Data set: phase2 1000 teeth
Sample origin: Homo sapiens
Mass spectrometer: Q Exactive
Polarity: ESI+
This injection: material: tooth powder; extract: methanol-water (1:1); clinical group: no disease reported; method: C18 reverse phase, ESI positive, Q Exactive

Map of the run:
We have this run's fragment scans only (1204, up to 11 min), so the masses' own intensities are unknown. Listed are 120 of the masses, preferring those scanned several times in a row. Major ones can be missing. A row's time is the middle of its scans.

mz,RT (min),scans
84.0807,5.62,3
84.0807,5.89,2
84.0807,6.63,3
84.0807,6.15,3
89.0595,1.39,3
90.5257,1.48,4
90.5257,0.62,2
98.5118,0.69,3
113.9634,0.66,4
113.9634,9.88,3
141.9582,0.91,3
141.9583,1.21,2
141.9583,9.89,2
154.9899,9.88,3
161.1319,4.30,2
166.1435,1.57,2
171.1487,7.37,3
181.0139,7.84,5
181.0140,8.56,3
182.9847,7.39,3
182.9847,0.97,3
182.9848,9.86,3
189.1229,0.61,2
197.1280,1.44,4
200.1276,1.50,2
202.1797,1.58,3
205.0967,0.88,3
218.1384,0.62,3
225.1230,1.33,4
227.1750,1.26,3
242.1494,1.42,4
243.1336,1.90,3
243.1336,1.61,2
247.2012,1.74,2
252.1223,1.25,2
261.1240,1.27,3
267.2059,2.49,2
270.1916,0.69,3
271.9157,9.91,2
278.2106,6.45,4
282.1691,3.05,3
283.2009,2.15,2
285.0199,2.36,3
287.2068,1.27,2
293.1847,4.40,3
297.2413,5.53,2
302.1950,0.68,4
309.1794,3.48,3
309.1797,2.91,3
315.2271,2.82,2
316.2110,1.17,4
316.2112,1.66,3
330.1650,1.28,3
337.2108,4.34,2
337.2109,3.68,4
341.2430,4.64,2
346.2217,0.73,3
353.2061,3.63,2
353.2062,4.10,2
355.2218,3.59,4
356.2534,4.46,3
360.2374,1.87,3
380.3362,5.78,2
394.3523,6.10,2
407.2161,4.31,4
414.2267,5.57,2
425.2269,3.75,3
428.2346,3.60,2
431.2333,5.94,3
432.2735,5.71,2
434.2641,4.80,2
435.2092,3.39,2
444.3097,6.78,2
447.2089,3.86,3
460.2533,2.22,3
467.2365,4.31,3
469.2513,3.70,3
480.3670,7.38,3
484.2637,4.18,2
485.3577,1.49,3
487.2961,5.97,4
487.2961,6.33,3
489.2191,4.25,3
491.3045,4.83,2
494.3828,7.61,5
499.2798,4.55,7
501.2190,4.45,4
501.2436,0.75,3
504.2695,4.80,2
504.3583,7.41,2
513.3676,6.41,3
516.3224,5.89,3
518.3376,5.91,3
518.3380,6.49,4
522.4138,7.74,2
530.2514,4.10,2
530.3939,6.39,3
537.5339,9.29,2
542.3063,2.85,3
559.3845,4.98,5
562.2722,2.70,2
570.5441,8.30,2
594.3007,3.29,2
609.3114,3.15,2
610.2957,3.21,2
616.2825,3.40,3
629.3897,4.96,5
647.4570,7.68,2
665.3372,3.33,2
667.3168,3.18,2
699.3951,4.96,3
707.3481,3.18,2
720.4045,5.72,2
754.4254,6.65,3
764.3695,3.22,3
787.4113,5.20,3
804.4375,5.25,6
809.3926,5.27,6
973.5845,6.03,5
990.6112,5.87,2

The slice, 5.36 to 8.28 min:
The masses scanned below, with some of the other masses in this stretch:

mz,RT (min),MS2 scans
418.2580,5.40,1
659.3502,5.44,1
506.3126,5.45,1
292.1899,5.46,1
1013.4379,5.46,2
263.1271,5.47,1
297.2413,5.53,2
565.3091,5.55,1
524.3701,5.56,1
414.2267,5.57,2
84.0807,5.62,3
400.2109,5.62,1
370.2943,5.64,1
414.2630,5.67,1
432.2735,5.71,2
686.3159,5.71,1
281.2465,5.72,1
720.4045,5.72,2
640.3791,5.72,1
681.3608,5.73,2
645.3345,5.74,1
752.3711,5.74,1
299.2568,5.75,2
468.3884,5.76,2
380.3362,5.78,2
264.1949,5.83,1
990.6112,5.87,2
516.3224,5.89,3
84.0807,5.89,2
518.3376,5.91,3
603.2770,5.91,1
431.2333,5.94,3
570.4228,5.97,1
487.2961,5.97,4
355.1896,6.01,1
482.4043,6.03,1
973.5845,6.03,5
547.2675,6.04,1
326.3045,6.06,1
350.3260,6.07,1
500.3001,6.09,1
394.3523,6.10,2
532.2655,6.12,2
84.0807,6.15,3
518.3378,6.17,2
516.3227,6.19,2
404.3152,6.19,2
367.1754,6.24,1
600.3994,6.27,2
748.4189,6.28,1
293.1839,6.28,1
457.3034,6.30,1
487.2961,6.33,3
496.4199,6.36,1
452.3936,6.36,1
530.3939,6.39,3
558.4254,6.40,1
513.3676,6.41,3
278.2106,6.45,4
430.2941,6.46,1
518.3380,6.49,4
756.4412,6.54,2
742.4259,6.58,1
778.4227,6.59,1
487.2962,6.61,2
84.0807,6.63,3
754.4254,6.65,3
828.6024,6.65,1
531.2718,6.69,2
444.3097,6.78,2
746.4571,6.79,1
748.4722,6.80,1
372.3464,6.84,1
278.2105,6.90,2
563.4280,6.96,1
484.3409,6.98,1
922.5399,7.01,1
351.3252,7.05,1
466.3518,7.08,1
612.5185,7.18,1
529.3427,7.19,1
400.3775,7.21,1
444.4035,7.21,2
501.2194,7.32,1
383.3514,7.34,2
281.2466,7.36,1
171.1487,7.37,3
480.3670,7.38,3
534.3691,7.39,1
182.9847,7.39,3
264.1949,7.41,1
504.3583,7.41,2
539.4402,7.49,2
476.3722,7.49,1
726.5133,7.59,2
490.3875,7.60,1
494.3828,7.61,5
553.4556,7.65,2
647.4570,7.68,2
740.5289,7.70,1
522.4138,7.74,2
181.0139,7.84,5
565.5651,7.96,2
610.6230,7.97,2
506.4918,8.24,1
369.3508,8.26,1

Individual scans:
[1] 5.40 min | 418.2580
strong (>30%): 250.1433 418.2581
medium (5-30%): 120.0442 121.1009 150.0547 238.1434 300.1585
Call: Ion C24H36NO5+, likely [M+H]+ of C24H35NO5; structure open.
Peak formulas, by exact mass:
  120.0442: C7H6NO+
  121.1009: C9H13+
  150.0547: C8H8NO2+
  238.1434: C13H20NO3+
  250.1433: C14H20NO3+
  300.1585: C18H22NO3+
  418.2581: precursor

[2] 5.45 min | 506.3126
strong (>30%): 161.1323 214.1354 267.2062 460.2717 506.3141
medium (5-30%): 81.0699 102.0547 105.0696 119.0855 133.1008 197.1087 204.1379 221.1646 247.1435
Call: Neutral losses: C2H6O to 460.2717. Fragments with one fitting formula: 161.1323 C12H17+, 133.1008 C10H13+, 119.0855 C9H11+, 105.0696 C8H9+, 102.0547 C4H8NO2+, 81.0699 C6H9+.

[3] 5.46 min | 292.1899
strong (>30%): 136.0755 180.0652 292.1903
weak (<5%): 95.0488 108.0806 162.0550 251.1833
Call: Ion C17H26NO3+, likely [M+H]+ of C17H25NO3; structure open. Likely class: Benzene and substituted derivatives.
Peak formulas, by exact mass:
  95.0488: C6H7O+
  108.0806: C7H10N+
  136.0755: C8H10NO+
  162.0550: C9H8NO2+
  180.0652: C9H10NO3+
  292.1903: precursor
Structure candidates for C17H25NO3 [M+H]+, most likely first:
  0.14 octyl 4-acetamidobenzoate, CCCCCCCCOC(=O)c1ccc(NC(C)=O)cc1 (in silico)
  0.05 CCCCCCCCOC(=O)c1ccc(N(C)C=O)cc1 (in silico)
  0.81 not listed

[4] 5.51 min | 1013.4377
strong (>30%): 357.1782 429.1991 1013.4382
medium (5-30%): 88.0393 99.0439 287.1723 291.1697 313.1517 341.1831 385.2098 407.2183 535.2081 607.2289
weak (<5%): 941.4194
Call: Fragments with one fitting formula: 99.0439 C5H7O2+, 88.0393 C3H6NO2+.

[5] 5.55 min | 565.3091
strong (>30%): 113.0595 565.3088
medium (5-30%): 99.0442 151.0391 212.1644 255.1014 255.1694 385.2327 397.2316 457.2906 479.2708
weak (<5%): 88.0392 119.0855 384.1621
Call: Fragments with one fitting formula: 113.0595 C6H9O2+, 99.0442 C5H7O2+.

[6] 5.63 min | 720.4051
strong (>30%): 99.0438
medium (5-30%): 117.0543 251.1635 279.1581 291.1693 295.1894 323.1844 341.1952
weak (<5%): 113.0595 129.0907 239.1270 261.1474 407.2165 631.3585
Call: Tentative formulas, best first: C37H58N3O11+, score 0.12. Fragments with one fitting formula: 117.0543 C5H9O3+, 99.0438 C5H7O2+.

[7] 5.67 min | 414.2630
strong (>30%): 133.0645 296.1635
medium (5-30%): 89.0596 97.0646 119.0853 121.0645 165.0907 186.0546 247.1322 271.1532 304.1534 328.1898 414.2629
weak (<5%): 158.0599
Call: Ion C25H36NO4+, likely [M+H]+ of C25H35NO4; structure open.
Peak formulas, by exact mass:
  97.0646: C6H9O+
  119.0853: C9H11+
  121.0645: C8H9O+
  133.0645: C9H9O+
  158.0599: C10H8NO+
  165.0907: C10H13O2+
  186.0546: C11H8NO2+
  247.1322: C15H19O3+
  296.1635: C19H22NO2+
  304.1534: C17H22NO4+
  328.1898: C20H26NO3+ (C5H10O lost)
  414.2629: precursor
Structure candidates for C25H35NO4 [M+H]+, most likely first:
  0.14 Dihydroetorphine, CCCC(C)(O)C1CC23CCC1(OC)C1Oc4c(O)ccc5c4C12CCN(C)C3C5
  0.86 not listed

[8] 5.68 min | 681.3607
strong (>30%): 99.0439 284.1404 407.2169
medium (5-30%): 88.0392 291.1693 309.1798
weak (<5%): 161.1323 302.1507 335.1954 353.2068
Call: Fragments with one fitting formula: 99.0439 C5H7O2+, 88.0392 C3H6NO2+.

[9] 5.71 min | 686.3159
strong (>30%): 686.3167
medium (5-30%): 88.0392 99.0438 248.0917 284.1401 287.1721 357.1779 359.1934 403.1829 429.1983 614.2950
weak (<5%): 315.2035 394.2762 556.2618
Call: Fragments with one fitting formula: 99.0438 C5H7O2+, 88.0392 C3H6NO2+.

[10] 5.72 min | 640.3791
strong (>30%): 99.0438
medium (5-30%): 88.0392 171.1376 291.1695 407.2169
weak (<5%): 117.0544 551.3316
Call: Best ion formula, uncertain: C35H55NNaO8+. Another ion of the same compound would help confirm this.
Peak formulas, by exact mass:
  88.0392: C3H6NO2+
  99.0438: C5H7O2+
  171.1376: C10H19O2+
  407.2169: C24H32NaO4+
  551.3316: C32H48NaO6+ (C3H7NO2 lost)

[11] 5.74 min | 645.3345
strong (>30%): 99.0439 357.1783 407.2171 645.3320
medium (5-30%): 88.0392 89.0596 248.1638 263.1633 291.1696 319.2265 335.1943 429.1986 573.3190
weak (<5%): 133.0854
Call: Fragments with one fitting formula: 99.0439 C5H7O2+, 89.0596 C4H9O2+, 88.0392 C3H6NO2+.

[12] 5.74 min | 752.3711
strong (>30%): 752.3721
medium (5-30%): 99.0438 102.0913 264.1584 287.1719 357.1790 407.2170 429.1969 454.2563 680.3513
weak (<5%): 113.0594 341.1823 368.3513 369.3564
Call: Fragments with one fitting formula: 113.0594 C6H9O2+, 102.0913 C5H12NO+, 99.0438 C5H7O2+.

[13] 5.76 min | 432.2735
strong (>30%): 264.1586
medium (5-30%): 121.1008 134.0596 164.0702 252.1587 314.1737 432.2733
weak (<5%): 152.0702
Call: The ion is C25H38NO5+.
Peak formulas, by exact mass:
  121.1008: C9H13+
  134.0596: C8H8NO+
  164.0702: C9H10NO2+
  252.1587: C14H22NO3+
  264.1586: C15H22NO3+
  314.1737: C19H24NO3+
  432.2733: precursor

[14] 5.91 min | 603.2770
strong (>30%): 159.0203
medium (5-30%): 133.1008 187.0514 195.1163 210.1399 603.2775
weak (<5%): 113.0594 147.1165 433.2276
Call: Tentative formulas, best first: C25H48O14P+, score 0.55. If right, neutral C25H47O14P, [M+H]+. Under C25H48O14P+: peaks explained: 195.1163 C15H15+, 187.0514 C8H12O3P+, 159.0203 C6H8O3P+, 133.1008 C10H13+.

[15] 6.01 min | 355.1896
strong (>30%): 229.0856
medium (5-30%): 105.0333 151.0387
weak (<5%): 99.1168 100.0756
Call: Ion C22H27O4+, likely [M+H]+ of C22H26O4; structure open. Likely class: Benzene and substituted derivatives.
Peak formulas, by exact mass:
  105.0333: C7H5O+
  151.0387: C8H7O3+
  229.0856: C14H13O3+

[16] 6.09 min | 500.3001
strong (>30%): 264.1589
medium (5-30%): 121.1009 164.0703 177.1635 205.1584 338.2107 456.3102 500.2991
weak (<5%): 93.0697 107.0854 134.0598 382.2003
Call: The ion is C29H42NO6+.
Peak formulas, by exact mass:
  107.0854: C8H11+
  121.1009: C9H13+
  134.0598: C8H8NO+
  164.0703: C9H10NO2+
  177.1635: C13H21+
  205.1584: C14H21O+
  264.1589: C15H22NO3+
  338.2107: C22H28NO2+
  456.3102: C28H42NO4+ (CO2 lost)
  500.2991: precursor

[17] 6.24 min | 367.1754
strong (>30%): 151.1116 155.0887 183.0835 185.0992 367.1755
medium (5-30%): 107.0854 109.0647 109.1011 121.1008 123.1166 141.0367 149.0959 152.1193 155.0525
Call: Best ion formula, uncertain: C20H31O2S2+.
Peak formulas, by exact mass:
  107.0854: C8H11+
  109.0647: C7H9O+
  109.1011: C8H13+
  121.1008: C9H13+
  123.1166: C9H15+
  141.0367: C7H9OS+
  149.0959: C10H13O+
  151.1116: C10H15O+
  155.0525: C8H11OS+
  155.0887: C9H15S+
  183.0835: C10H15OS+
  185.0992: C10H17OS+
  367.1755: precursor
Structure candidates for C20H30O2S2 [M+H]+, most likely first:
  0.38 CC12CCC(CC1=O)C2(C)CSSCC1(C)C2CCC1(C)C(=O)C2
  0.08 CC1(C)C2CCC1(CSSCC13CCC(CC1=O)C3(C)C)C(=O)C2
  0.04 Cc1occ(CCC(C)C)c1SSc1c(CCC(C)C)coc1C
  0.04 3-[(2,5-dipropylfuran-3-yl)disulfanyl]-2,5-dipropylfuran, CCCc1cc(SSc2cc(CCC)oc2CCC)c(CCC)o1
  0.46 not listed

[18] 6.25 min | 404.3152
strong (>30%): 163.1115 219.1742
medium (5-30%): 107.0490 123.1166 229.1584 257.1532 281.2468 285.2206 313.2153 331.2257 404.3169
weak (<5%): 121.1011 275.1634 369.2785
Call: Ion C25H42NO3+, likely [M+NH4]+ of C25H38O3; structure open.
Peak formulas, by exact mass:
  107.0490: C7H7O+
  121.1011: C9H13+
  123.1166: C9H15+
  163.1115: C11H15O+
  219.1742: C15H23O+
  229.1584: C16H21O+
  275.1634: C17H23O3+
  281.2468: C18H33O2+
  285.2206: C20H29O+
  331.2257: C21H31O3+ (C4H11N lost)
  369.2785: C25H37O2+ (H2O + NH3 lost)
  404.3169: precursor

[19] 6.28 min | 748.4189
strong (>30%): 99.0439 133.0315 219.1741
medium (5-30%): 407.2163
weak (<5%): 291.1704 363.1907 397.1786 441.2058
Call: Tentative formulas, best first: C39H62N3O9S+, score 0.10. Fragments with one fitting formula: 99.0439 C5H7O2+.

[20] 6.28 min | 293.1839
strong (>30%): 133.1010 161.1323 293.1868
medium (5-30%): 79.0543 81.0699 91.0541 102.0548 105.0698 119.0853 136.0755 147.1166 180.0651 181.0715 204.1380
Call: Best ion formula, uncertain: C16H25N2O3+.
Peak formulas, by exact mass:
  79.0543: C6H7+
  81.0699: C6H9+
  91.0541: C7H7+
  102.0548: C4H8NO2+
  105.0698: C8H9+
  119.0853: C9H11+
  133.1010: C10H13+
  136.0755: C8H10NO+
  147.1166: C11H15+
  161.1323: C12H17+
  180.0651: C9H10NO3+
  204.1380: C13H18NO+ (C3H7NO2 lost)
  293.1868: precursor

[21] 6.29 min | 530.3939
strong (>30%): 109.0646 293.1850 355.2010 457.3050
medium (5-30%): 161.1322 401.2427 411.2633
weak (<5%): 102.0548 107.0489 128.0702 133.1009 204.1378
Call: Best ion formula, uncertain: C31H52N3O4+.
Peak formulas, by exact mass:
  109.0646: C7H9O+
  161.1322: C12H17+
  293.1850: C16H25N2O3+
  401.2427: C23H33N2O4+
  457.3050: C27H41N2O4+ (C4H11N lost)

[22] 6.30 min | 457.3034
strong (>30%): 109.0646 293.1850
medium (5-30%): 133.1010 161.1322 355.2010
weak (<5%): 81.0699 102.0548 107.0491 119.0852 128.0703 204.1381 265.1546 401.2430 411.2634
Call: Tentative formulas, best first: C27H41N2O4+, score 0.13. Fragments with one fitting formula: 161.1322 C12H17+, 133.1010 C10H13+, 109.0646 C7H9O+.

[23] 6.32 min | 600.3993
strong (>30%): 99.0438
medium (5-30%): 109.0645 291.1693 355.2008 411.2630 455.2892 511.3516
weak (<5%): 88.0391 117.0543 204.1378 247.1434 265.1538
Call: Best ion formula, uncertain: C34H54N3O6+.
Peak formulas, by exact mass:
  99.0438: C5H7O2+
  109.0645: C7H9O+
  204.1378: C13H18NO+
  291.1693: C16H23N2O3+
  355.2008: C21H27N2O3+
  411.2630: C25H35N2O3+
  455.2892: C27H39N2O4+
  511.3516: C31H47N2O4+ (C3H7NO2 lost)

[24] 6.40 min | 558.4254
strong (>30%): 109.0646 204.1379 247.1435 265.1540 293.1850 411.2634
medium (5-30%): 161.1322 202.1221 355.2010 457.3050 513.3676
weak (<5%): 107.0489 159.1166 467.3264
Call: Neutral losses: C2H7N to 513.3676. Fragments with one fitting formula: 161.1322 C12H17+, 109.0646 C7H9O+.

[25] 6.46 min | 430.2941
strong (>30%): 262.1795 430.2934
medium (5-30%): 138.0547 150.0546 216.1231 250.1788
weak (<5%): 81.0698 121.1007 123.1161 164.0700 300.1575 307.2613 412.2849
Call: The ion is C26H40NO4+.
Peak formulas, by exact mass:
  121.1007: C9H13+
  123.1161: C9H15+
  138.0547: C7H8NO2+
  150.0546: C8H8NO2+
  164.0700: C9H10NO2+
  216.1231: C10H18NO4+
  250.1788: C15H24NO2+
  262.1795: C16H24NO2+
  430.2934: precursor

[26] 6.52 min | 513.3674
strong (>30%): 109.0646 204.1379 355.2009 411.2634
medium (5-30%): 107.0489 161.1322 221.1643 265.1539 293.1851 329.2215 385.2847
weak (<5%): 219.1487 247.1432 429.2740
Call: Ion C31H49N2O4+, likely [M+H]+ of C31H48N2O4; structure open.
Peak formulas, by exact mass:
  107.0489: C7H7O+
  109.0646: C7H9O+
  161.1322: C12H17+
  204.1379: C13H18NO+
  221.1643: C13H21N2O+
  265.1539: C14H21N2O3+
  293.1851: C16H25N2O3+
  329.2215: C20H29N2O2+
  355.2009: C21H27N2O3+
  385.2847: C24H37N2O2+
  411.2634: C25H35N2O3+

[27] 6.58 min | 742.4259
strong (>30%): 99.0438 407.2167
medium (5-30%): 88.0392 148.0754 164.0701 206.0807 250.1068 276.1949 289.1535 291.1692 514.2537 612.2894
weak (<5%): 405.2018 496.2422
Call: Tentative formulas, best first: C40H60N3O10+, score 0.15. Fragments with one fitting formula: 99.0438 C5H7O2+, 88.0392 C3H6NO2+.

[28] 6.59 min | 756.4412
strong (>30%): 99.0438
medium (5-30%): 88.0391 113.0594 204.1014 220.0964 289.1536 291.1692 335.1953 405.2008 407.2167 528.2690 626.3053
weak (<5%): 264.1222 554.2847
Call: Tentative formulas, best first: C41H62N3O10+, score 0.12. Fragments with one fitting formula: 113.0594 C6H9O2+, 99.0438 C5H7O2+, 88.0391 C3H6NO2+.

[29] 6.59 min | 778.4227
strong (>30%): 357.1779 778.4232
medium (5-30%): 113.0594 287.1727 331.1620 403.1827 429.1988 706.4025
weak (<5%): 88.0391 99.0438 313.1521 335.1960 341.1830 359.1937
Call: Fragments with one fitting formula: 113.0594 C6H9O2+, 99.0438 C5H7O2+, 88.0391 C3H6NO2+.

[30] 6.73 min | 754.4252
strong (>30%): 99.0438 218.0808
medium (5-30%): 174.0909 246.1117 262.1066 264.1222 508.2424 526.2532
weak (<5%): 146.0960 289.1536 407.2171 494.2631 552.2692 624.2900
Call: Tentative formulas, best first: C37H66NNaO11P+, score 0.17. Fragments with one fitting formula: 99.0438 C5H7O2+.

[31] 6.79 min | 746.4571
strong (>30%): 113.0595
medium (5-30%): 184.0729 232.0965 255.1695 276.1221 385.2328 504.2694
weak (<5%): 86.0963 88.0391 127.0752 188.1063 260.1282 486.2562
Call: Tentative formulas, best first: C40H64N3O10+, score 0.13. Fragments with one fitting formula: 113.0595 C6H9O2+.

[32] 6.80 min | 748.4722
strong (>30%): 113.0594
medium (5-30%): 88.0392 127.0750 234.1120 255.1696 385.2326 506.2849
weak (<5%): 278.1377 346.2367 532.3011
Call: Tentative formulas, best first: C40H66N3O10+, score 0.21. Fragments with one fitting formula: 127.0750 C7H11O2+, 113.0594 C6H9O2+, 88.0392 C3H6NO2+.

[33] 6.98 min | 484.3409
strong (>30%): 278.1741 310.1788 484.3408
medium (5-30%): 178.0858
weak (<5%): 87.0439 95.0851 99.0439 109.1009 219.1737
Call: Ion C30H46NO4+, likely [M+H]+ of C30H45NO4; structure open.
Peak formulas, by exact mass:
  178.0858: C10H12NO2+
  278.1741: C16H24NO3+
  310.1788: C20H24NO2+
  484.3408: precursor

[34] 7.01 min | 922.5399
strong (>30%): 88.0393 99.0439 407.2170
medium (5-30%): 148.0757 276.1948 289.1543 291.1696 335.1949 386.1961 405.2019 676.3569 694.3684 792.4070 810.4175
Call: Fragments with one fitting formula: 99.0439 C5H7O2+, 88.0393 C3H6NO2+.

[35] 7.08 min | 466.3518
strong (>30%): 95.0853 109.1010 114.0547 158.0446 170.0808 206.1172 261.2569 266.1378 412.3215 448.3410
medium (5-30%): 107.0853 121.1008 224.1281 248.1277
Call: Ion C27H48NO5+, likely [M+H]+ of C27H47NO5; structure open.
Peak formulas, by exact mass:
  95.0853: C7H11+
  107.0853: C8H11+
  109.1010: C8H13+
  114.0547: C5H8NO2+
  121.1008: C9H13+
  158.0446: C6H8NO4+
  170.0808: C8H12NO3+
  206.1172: C12H16NO2+
  224.1281: C12H18NO3+
  248.1277: C14H18NO3+
  261.2569: C19H33+
  266.1378: C14H20NO4+
  412.3215: C27H42NO2+ (3 H2O lost)
  448.3410: C27H46NO4+ (H2O lost)

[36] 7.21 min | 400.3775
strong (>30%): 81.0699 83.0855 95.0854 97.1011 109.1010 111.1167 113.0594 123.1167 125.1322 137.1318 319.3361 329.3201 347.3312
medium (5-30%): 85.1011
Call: Ion C24H50NO3+, likely [M+NH4]+ of C24H46O3; structure open.
Peak formulas, by exact mass:
  81.0699: C6H9+
  83.0855: C6H11+
  85.1011: C6H13+
  95.0854: C7H11+
  97.1011: C7H13+
  109.1010: C8H13+
  111.1167: C8H15+
  113.0594: C6H9O2+
  123.1167: C9H15+
  125.1322: C9H17+
  137.1318: C10H17+
  319.3361: C23H43+
  329.3201: C24H41+
  347.3312: C24H43O+ (2 H2O + NH3 lost)
Structure candidates for C24H46O3 [M+NH4]+, most likely first:
  0.37 CC(C)CCCC(C)CCCC(C)CCCC1CCC(C(C)C(=O)O)OC1
  0.63 not listed

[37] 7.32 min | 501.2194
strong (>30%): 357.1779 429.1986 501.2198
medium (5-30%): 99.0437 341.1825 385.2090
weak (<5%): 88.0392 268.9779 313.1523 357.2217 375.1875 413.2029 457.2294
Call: Ion C24H34N2NaO8+, likely [M+Na]+ of C24H34N2O8; structure open.
Peak formulas, by exact mass:
  99.0437: C5H7O2+
  341.1825: C18H26N2NaO3+
  357.1779: C18H26N2NaO4+
  385.2090: C20H30N2NaO4+
  429.1986: C21H30N2NaO6+ (C3H4O2 lost)
  457.2294: C23H34N2NaO6+ (CO2 lost)
  501.2198: precursor

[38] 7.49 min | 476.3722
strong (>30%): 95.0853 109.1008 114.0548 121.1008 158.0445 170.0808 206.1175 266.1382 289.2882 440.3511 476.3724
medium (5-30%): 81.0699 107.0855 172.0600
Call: The ion is C29H50NO4+.
Peak formulas, by exact mass:
  81.0699: C6H9+
  95.0853: C7H11+
  107.0855: C8H11+
  109.1008: C8H13+
  114.0548: C5H8NO2+
  121.1008: C9H13+
  158.0445: C6H8NO4+
  170.0808: C8H12NO3+
  172.0600: C7H10NO4+
  206.1175: C12H16NO2+
  266.1382: C14H20NO4+
  289.2882: C21H37+
  440.3511: C29H46NO2+ (2 H2O lost)
  476.3724: precursor

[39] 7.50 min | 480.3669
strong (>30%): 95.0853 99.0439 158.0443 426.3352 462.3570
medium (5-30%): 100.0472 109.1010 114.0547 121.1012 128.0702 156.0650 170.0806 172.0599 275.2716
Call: Ion C28H50NO5+, likely [M+H]+ of C28H49NO5; structure open.
Peak formulas, by exact mass:
  95.0853: C7H11+
  99.0439: C5H7O2+
  109.1010: C8H13+
  114.0547: C5H8NO2+
  121.1012: C9H13+
  128.0702: C6H10NO2+
  156.0650: C7H10NO3+
  158.0443: C6H8NO4+
  170.0806: C8H12NO3+
  172.0599: C7H10NO4+
  275.2716: C20H35+
  426.3352: C28H44NO2+ (3 H2O lost)
  462.3570: C28H48NO4+ (H2O lost)

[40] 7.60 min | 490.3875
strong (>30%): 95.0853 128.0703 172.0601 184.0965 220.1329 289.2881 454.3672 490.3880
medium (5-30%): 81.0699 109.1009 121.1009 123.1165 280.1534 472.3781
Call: The ion is C30H52NO4+.
Peak formulas, by exact mass:
  81.0699: C6H9+
  95.0853: C7H11+
  109.1009: C8H13+
  121.1009: C9H13+
  123.1165: C9H15+
  128.0703: C6H10NO2+
  172.0601: C7H10NO4+
  184.0965: C9H14NO3+
  220.1329: C13H18NO2+
  280.1534: C15H22NO4+
  289.2881: C21H37+
  454.3672: C30H48NO2+ (2 H2O lost)
  472.3781: C30H50NO3+ (H2O lost)
  490.3880: precursor

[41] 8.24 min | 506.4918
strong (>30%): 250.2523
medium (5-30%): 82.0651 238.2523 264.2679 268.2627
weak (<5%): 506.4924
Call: Ion C33H64NO2+, likely [M+H-H2O]+ of C33H65NO3; structure open.
Peak formulas, by exact mass:
  82.0651: C5H8N+
  238.2523: C16H32N+
  250.2523: C17H32N+
  264.2679: C18H34N+
  268.2627: C17H34NO+
  506.4924: precursor

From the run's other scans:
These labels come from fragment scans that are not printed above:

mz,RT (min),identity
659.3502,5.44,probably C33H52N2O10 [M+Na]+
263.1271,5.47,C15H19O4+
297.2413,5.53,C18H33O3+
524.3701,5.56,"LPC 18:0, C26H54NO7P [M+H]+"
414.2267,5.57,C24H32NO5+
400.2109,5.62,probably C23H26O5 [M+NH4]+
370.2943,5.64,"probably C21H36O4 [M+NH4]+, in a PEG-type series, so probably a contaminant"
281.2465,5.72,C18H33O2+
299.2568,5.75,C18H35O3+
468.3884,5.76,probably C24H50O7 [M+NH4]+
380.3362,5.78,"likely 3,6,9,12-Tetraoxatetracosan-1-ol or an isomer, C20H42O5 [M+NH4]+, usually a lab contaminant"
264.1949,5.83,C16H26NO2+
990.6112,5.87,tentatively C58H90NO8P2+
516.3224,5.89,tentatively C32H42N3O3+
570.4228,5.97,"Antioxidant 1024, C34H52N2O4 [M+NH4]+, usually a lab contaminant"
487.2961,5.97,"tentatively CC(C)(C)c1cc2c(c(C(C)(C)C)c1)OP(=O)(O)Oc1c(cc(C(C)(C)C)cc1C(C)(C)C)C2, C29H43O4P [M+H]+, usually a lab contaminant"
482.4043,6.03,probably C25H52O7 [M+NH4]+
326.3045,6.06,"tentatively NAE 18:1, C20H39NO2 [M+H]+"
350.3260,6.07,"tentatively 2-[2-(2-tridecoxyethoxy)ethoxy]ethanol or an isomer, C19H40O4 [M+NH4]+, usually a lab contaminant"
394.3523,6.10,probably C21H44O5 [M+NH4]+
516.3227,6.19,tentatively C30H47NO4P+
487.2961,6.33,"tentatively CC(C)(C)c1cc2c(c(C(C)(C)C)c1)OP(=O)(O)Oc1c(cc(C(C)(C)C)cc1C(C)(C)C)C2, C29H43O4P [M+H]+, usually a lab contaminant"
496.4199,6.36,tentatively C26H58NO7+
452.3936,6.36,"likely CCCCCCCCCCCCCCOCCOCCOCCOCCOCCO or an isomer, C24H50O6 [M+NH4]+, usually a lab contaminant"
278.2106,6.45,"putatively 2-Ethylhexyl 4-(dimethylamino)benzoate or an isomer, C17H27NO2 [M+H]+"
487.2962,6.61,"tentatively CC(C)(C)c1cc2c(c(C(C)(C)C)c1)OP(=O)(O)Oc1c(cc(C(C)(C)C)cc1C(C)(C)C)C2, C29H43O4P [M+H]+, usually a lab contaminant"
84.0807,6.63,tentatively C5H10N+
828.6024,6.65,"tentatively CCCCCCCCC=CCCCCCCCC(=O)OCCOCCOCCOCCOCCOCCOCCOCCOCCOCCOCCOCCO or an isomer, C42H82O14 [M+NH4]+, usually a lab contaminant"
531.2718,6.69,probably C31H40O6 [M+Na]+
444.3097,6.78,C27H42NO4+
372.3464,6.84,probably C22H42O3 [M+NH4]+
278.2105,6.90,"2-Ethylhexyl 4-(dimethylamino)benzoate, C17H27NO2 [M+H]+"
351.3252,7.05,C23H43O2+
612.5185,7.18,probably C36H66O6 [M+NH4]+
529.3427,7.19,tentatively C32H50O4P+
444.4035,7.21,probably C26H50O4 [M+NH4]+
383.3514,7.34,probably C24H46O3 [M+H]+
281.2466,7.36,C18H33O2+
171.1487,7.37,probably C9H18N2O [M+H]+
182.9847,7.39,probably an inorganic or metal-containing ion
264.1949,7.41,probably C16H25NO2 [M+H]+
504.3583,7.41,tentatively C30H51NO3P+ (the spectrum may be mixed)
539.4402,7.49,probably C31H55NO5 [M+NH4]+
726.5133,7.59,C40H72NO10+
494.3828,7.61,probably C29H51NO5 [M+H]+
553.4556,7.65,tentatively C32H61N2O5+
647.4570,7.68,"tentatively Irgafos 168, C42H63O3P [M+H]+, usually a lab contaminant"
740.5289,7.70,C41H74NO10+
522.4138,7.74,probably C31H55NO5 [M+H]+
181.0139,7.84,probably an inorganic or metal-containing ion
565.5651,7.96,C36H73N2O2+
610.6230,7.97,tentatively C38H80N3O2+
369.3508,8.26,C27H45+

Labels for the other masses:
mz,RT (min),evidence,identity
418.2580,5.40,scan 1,probably C24H35NO5 [M+H]+
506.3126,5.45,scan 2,unlabelled
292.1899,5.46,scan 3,probably C17H25NO3 [M+H]+
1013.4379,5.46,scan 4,unlabelled
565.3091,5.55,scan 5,unlabelled
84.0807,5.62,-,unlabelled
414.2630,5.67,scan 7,probably C25H35NO4 [M+H]+
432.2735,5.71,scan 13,C25H38NO5+
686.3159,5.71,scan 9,unlabelled
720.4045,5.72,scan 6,unlabelled
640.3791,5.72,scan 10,tentatively C35H55NNaO8+
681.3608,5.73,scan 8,unlabelled
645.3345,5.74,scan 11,unlabelled
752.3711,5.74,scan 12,unlabelled
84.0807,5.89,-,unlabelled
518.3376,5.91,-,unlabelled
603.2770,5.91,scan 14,unlabelled
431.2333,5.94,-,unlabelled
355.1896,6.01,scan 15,probably C22H26O4 [M+H]+
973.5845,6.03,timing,"probably [2M+H]+ of the molecule that gives 487.2961 (C29H43O4P), usually a lab contaminant"
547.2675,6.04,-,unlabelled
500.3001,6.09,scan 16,C29H42NO6+
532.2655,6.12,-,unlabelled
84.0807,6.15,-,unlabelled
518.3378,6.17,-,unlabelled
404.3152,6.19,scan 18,probably C25H38O3 [M+NH4]+
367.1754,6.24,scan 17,tentatively C20H31O2S2+
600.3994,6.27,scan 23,tentatively C34H54N3O6+
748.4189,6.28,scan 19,unlabelled
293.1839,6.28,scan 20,tentatively C16H25N2O3+
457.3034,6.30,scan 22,unlabelled
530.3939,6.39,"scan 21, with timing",probably [M+NH4]+ of the molecule that gives 513.3676 (C31H48N2O4)
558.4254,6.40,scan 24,unlabelled
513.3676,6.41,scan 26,probably C31H48N2O4 [M+H]+
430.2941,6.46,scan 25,C26H40NO4+
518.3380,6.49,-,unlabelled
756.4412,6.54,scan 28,unlabelled
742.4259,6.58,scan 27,unlabelled
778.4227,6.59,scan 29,unlabelled
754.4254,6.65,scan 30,unlabelled
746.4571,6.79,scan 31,unlabelled
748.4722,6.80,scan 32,unlabelled
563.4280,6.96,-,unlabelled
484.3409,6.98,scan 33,probably C30H45NO4 [M+H]+
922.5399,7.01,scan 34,unlabelled
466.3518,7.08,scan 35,probably C27H47NO5 [M+H]+
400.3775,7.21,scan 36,probably C24H46O3 [M+NH4]+
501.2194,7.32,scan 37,probably C24H34N2O8 [M+Na]+
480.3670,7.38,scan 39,probably C28H49NO5 [M+H]+
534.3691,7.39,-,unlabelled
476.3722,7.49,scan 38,C29H50NO4+
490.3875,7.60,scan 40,C30H52NO4+
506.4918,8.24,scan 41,probably C33H65NO3 [M+H-H2O]+

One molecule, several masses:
- At 5.97 min, 2 masses probably come from one molecule, tentatively CC(C)(C)c1cc2c(c(C(C)(C)C)c1)OP(=O)(O)Oc1c(cc(C(C)(C)C)cc1C(C)(C)C)C2 (C29H43O4P), usually a lab contaminant: 487.2961 [M+H]+ and 973.5845 [2M+H]+.
- At 6.41 min, 2 masses probably come from one molecule, C31H48N2O4: 513.3676 [M+H]+ and 530.3939 [M+NH4]+.